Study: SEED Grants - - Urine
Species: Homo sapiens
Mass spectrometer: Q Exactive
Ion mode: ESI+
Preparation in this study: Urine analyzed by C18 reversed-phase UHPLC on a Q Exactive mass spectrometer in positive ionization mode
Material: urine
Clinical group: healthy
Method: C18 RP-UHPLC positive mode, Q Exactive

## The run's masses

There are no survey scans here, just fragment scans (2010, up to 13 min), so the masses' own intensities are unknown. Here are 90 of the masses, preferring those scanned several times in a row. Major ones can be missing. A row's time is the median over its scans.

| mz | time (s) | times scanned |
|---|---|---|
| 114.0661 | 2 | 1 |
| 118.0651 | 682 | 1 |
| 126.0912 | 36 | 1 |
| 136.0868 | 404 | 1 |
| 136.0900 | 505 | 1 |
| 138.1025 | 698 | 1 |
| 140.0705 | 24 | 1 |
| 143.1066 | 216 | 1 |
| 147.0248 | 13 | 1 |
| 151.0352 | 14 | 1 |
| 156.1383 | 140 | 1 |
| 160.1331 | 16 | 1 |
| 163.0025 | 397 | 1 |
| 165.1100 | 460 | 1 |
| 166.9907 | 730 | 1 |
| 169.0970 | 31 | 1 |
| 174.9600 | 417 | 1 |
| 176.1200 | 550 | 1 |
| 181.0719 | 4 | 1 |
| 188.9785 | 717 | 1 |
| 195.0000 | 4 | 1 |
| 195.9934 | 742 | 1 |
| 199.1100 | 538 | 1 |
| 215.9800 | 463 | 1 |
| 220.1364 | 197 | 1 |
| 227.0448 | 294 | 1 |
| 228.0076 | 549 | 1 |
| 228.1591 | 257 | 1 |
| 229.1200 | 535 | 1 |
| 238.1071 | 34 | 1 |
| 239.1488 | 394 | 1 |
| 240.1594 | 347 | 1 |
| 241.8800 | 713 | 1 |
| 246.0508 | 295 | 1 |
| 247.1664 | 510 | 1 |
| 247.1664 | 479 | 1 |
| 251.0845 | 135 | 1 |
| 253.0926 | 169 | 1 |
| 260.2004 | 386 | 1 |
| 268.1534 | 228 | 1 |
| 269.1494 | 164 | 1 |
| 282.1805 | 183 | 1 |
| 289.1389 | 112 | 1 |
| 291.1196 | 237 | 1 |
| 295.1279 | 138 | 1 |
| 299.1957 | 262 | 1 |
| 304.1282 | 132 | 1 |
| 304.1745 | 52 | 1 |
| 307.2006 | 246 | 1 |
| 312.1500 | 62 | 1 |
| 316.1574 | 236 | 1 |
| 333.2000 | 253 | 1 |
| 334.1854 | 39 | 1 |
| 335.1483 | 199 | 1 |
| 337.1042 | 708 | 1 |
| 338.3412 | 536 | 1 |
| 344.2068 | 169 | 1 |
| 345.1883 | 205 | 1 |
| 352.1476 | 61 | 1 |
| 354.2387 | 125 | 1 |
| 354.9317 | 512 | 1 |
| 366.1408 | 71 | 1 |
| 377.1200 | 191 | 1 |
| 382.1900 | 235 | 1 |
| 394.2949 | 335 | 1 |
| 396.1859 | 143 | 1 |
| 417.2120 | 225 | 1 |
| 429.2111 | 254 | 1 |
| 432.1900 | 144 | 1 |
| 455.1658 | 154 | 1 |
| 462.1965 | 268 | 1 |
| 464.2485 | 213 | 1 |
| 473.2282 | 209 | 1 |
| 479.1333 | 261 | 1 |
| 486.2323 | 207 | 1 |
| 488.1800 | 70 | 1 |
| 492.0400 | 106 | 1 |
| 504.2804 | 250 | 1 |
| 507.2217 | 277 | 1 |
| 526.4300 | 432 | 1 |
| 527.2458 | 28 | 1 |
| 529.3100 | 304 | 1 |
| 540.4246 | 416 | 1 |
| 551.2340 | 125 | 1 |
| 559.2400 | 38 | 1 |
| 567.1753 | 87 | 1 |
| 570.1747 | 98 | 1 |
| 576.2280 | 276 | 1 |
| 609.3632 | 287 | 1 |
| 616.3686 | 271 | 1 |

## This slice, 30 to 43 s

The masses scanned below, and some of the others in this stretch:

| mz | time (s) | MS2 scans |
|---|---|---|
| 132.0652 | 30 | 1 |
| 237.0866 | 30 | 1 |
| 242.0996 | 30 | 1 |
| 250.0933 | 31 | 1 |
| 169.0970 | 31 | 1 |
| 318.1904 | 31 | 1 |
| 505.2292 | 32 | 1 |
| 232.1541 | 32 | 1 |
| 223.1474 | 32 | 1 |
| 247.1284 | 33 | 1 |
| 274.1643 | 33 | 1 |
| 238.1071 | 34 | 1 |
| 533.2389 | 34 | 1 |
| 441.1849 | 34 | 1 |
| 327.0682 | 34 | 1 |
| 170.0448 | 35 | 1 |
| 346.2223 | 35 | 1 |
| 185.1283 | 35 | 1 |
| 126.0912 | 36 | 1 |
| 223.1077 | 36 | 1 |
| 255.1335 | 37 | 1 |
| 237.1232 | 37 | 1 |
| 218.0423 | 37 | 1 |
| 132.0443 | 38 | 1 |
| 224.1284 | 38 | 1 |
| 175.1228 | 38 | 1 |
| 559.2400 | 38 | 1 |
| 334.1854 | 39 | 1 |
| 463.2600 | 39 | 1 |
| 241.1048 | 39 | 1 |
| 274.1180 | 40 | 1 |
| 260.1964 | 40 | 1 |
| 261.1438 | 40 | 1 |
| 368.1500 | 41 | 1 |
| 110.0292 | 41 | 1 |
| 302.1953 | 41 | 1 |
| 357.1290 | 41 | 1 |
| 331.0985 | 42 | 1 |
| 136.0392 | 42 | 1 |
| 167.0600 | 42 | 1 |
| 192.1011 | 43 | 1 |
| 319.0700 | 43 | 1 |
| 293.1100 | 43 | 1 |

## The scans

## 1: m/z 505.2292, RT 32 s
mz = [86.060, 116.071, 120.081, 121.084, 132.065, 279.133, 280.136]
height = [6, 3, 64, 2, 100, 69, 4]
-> Ion C24H33N4O8+, likely [M+H]+ of C24H32N4O8; structure open. Class: Carboxylic acids and derivatives.
Possible structures for C24H32N4O8 [M+H]+ (probability): 0.10 O=C(O)CCC(NC(=O)C1CCCN1)C(=O)NC(Cc1ccccc1)C(=O)N1CC(O)CC1C(=O)O (in silico) | 0.90 not listed

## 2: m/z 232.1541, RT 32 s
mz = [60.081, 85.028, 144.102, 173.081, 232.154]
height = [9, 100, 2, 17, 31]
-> [M+H]+ of CAR 4:0, C11H21NO4 (rule-based lipid annotation). The spectrum gives chain length, not branching or attachment site.

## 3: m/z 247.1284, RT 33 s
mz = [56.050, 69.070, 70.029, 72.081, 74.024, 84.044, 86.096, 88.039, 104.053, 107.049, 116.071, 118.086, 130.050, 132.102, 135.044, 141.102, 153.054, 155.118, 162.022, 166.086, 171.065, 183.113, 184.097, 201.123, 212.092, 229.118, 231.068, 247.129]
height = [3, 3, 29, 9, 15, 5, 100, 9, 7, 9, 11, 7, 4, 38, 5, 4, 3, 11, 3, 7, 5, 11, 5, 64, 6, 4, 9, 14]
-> Ion C10H19N2O5+, likely [M+H]+ of C10H18N2O5; structure open.
Possible structures for C10H18N2O5 [M+H]+ (probability): 0.43 beta-Aspartylleucine, CC(C)CC(NC(=O)CC(N)C(=O)O)C(=O)O | 0.03 Asp-Ile, CCC(C)C(NC(=O)C(N)CC(=O)O)C(=O)O | 0.54 not listed

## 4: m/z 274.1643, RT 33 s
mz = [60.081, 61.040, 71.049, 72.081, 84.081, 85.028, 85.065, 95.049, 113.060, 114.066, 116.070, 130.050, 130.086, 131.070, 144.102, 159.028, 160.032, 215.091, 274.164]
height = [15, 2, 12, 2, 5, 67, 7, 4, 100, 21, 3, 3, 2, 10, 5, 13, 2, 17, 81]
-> Lipid: CAR 6:1;O (C13H23NO5, [M+H]+).

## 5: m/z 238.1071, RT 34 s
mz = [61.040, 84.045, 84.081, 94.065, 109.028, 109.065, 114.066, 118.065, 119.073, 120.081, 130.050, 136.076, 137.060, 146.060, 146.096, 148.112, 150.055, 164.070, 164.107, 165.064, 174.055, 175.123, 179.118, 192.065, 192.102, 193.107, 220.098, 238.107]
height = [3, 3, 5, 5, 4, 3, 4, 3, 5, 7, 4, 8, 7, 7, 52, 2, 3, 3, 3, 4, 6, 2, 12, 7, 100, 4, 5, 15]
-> Ion C12H16NO4+, likely [M+H]+ of C12H15NO4; structure open. Class: Carboxylic acids and derivatives.

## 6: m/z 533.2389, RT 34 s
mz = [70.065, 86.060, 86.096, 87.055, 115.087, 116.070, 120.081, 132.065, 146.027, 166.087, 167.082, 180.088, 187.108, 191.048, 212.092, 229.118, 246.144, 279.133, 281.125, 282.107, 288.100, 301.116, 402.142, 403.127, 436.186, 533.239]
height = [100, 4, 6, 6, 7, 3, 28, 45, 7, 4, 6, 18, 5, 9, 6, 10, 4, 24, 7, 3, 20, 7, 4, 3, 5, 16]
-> Ion C21H37N6O8S+, likely [M+H]+ of C21H36N6O8S; structure open. A better scan would help confirm this.

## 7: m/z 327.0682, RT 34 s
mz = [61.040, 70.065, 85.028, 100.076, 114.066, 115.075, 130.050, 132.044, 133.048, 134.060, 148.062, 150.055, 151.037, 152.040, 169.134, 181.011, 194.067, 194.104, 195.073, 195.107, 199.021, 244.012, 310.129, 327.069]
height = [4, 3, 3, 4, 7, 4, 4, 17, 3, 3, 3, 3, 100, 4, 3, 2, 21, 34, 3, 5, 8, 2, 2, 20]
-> Ion C12H16NaO9+, likely [M+Na]+ of C12H16O9; structure open. Class: Organooxygen compounds.
Possible structures for C12H16O9 [M+Na]+ (probability): 0.11 CC1=C(OC2OC(C(=O)O)C(O)C(O)C2O)C(=O)C(C)O1 (in silico) | 0.89 not listed

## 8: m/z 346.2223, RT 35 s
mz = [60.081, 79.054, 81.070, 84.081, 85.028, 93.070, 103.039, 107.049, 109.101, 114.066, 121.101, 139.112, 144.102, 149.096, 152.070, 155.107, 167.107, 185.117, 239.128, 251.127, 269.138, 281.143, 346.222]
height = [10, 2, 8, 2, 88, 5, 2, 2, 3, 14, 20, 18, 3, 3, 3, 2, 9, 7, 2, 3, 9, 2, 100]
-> Lipid: CAR 10:1;O2 (C17H31NO6, [M+H]+).

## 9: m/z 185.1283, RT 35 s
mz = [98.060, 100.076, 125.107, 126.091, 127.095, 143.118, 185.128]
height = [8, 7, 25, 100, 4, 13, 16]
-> Ion formula C9H17N2O2+; adduct and structure open. Class: Pyrrolidines.

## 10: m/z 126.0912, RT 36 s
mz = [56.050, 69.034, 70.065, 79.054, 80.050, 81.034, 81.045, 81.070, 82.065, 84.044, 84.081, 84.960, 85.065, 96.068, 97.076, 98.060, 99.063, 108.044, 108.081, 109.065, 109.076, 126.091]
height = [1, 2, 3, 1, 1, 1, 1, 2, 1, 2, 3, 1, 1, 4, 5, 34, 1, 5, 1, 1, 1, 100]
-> Ion formula C7H12NO+; adduct and structure open. Possibly formed in the source.

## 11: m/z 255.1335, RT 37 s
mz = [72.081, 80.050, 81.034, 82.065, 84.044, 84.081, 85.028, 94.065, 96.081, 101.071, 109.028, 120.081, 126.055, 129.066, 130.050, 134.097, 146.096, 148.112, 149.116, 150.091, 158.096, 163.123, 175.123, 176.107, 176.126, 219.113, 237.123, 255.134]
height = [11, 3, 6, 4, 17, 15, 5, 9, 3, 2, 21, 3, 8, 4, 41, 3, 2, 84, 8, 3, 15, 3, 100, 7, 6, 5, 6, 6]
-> Elutes with scan 5, and together they fit one molecule, C12H15NO4, as [M+H]+ there and [M+NH4]+ here. The ion is then C12H19N2O4+.
Possible structures for C12H18N2O4 [M+H]+ (probability): 0.21 pyrraline, NC(CCCCn1c(C=O)ccc1CO)C(=O)O | 0.03 CCC=CC=CC(=O)NC(CCC(N)=O)C(=O)O (in silico) | 0.76 not listed

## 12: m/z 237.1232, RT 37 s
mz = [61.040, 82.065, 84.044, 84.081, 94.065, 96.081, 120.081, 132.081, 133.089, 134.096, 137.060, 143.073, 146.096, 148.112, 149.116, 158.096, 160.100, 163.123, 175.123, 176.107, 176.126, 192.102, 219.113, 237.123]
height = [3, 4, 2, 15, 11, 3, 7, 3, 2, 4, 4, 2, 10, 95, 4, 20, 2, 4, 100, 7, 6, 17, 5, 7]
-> Ion formula C12H17N2O3+; adduct and structure open.
Possible structures for C12H18N2O4 [M+H-H2O]+ (probability): 0.25 pyrraline, NC(CCCCn1c(C=O)ccc1CO)C(=O)O | 0.75 not listed

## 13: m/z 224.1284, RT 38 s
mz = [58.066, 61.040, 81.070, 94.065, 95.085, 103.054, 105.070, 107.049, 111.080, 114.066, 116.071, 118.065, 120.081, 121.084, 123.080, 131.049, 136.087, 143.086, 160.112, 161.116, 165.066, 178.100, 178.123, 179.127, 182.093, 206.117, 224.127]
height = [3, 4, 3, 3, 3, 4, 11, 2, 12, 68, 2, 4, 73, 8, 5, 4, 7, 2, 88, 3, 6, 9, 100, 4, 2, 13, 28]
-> Ion formula C12H18NO3+; adduct and structure open. Class: Carboxylic acids and derivatives.

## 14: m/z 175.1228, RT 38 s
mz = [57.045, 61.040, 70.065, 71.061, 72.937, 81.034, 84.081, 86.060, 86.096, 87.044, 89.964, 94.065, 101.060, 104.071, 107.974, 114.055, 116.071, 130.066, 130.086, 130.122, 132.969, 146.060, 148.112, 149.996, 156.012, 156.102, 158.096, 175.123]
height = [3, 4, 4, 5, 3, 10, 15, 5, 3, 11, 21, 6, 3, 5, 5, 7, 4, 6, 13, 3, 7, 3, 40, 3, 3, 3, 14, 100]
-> Ion formula C11H15N2+; adduct and structure open. Possibly formed in the source.

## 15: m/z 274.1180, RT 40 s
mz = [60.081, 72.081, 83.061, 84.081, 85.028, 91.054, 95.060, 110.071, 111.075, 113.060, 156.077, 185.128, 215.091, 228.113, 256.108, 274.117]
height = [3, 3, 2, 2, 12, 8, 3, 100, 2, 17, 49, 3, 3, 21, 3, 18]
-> C14H15N3O3, [M+H]+, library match (level 2). SMILES O=C(Cc1ccccc1)NC(Cc1cnc[nH]1)C(=O)O

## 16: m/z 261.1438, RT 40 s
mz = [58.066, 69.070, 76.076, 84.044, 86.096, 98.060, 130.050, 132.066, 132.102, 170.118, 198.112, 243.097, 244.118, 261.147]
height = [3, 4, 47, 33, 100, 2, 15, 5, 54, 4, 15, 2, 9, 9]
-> [M+H]+ of gamma-Glutamylleucine (C11H20N2O5); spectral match. CC(C)CC(N=C(O)CCC(N)C(=O)O)C(=O)O Stereochemistry is not determined.

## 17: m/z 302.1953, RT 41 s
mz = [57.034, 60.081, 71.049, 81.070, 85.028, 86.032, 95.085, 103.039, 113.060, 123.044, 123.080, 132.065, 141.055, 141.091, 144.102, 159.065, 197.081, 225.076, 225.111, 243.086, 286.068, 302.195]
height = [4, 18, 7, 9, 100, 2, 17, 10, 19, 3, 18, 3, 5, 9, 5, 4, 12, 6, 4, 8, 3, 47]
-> acylcarnitine; CAR 8:1;O; C15H27NO5; [M+H]+.

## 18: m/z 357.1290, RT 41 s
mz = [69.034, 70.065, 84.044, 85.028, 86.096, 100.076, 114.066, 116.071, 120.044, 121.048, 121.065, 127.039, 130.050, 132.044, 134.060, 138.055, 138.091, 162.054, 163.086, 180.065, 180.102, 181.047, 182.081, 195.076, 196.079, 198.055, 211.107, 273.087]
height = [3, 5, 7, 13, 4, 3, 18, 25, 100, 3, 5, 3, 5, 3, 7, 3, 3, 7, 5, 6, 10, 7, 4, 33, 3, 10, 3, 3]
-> Ion C15H21N2O8+, likely [M+H]+ of C15H20N2O8; structure open.
Possible structures for C15H20N2O8 [M+H]+ (probability): 0.13 O=C(O)CNC(=O)c1ccccc1NC1OC(CO)C(O)C(O)C1O (in silico) | 0.03 O=C(O)CNC(=O)c1ccc(NC2OC(CO)C(O)C(O)C2O)cc1 (in silico) | 0.84 not listed

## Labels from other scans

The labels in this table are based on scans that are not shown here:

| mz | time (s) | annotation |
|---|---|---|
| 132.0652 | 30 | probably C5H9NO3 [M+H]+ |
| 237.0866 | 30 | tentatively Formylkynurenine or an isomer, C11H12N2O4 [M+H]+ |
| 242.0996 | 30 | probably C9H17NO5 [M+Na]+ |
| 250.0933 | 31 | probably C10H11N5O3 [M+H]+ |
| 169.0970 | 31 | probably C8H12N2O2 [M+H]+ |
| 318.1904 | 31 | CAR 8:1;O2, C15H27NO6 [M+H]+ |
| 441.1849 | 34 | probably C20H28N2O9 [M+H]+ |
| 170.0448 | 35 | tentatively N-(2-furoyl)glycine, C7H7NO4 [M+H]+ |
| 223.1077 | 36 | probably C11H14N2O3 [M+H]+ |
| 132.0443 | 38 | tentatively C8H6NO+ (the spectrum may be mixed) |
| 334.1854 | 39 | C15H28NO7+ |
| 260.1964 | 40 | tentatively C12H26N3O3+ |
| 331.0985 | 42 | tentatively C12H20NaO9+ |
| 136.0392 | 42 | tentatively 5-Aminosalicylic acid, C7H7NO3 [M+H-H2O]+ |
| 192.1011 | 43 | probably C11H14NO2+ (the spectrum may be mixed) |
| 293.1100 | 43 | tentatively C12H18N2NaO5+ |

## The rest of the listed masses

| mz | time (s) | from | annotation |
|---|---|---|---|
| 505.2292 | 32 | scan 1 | probably C24H32N4O8 [M+H]+ |
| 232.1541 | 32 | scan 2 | CAR 4:0, C11H21NO4 [M+H]+ |
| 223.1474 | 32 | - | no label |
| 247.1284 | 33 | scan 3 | probably C10H18N2O5 [M+H]+ |
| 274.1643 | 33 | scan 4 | CAR 6:1;O, C13H23NO5 [M+H]+ |
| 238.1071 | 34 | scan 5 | probably C12H15NO4 [M+H]+ |
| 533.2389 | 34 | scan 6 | probably C21H36N6O8S [M+H]+ |
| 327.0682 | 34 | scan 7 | probably C12H16O9 [M+Na]+ |
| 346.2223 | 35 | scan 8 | CAR 10:1;O2, C17H31NO6 [M+H]+ |
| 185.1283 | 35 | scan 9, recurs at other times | C9H17N2O2+ (perhaps background, or a peak's tail) |
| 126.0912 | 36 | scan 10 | C7H12NO+ |
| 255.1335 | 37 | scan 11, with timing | probably [M+NH4]+ of the molecule that gives 238.1071 (C12H15NO4) |
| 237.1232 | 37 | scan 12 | C12H17N2O3+ |
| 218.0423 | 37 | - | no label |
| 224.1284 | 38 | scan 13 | C12H18NO3+ |
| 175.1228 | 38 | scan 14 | C11H15N2+ |
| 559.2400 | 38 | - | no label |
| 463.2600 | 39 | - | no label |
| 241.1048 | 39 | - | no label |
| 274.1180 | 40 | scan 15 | putatively O=C(Cc1ccccc1)NC(Cc1cnc[nH]1)C(=O)O, C14H15N3O3 [M+H]+ |
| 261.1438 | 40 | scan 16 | putatively gamma-Glutamylleucine or an isomer, C11H20N2O5 [M+H]+ |
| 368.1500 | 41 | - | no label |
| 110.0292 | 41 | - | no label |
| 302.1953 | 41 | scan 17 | CAR 8:1;O, C15H27NO5 [M+H]+ |
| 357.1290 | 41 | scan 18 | probably C15H20N2O8 [M+H]+ |
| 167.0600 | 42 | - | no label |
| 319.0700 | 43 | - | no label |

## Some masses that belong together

- At 34 s, 2 masses probably come from one molecule, C12H15NO4: 238.1071 [M+H]+ and 255.1335 [M+NH4]+.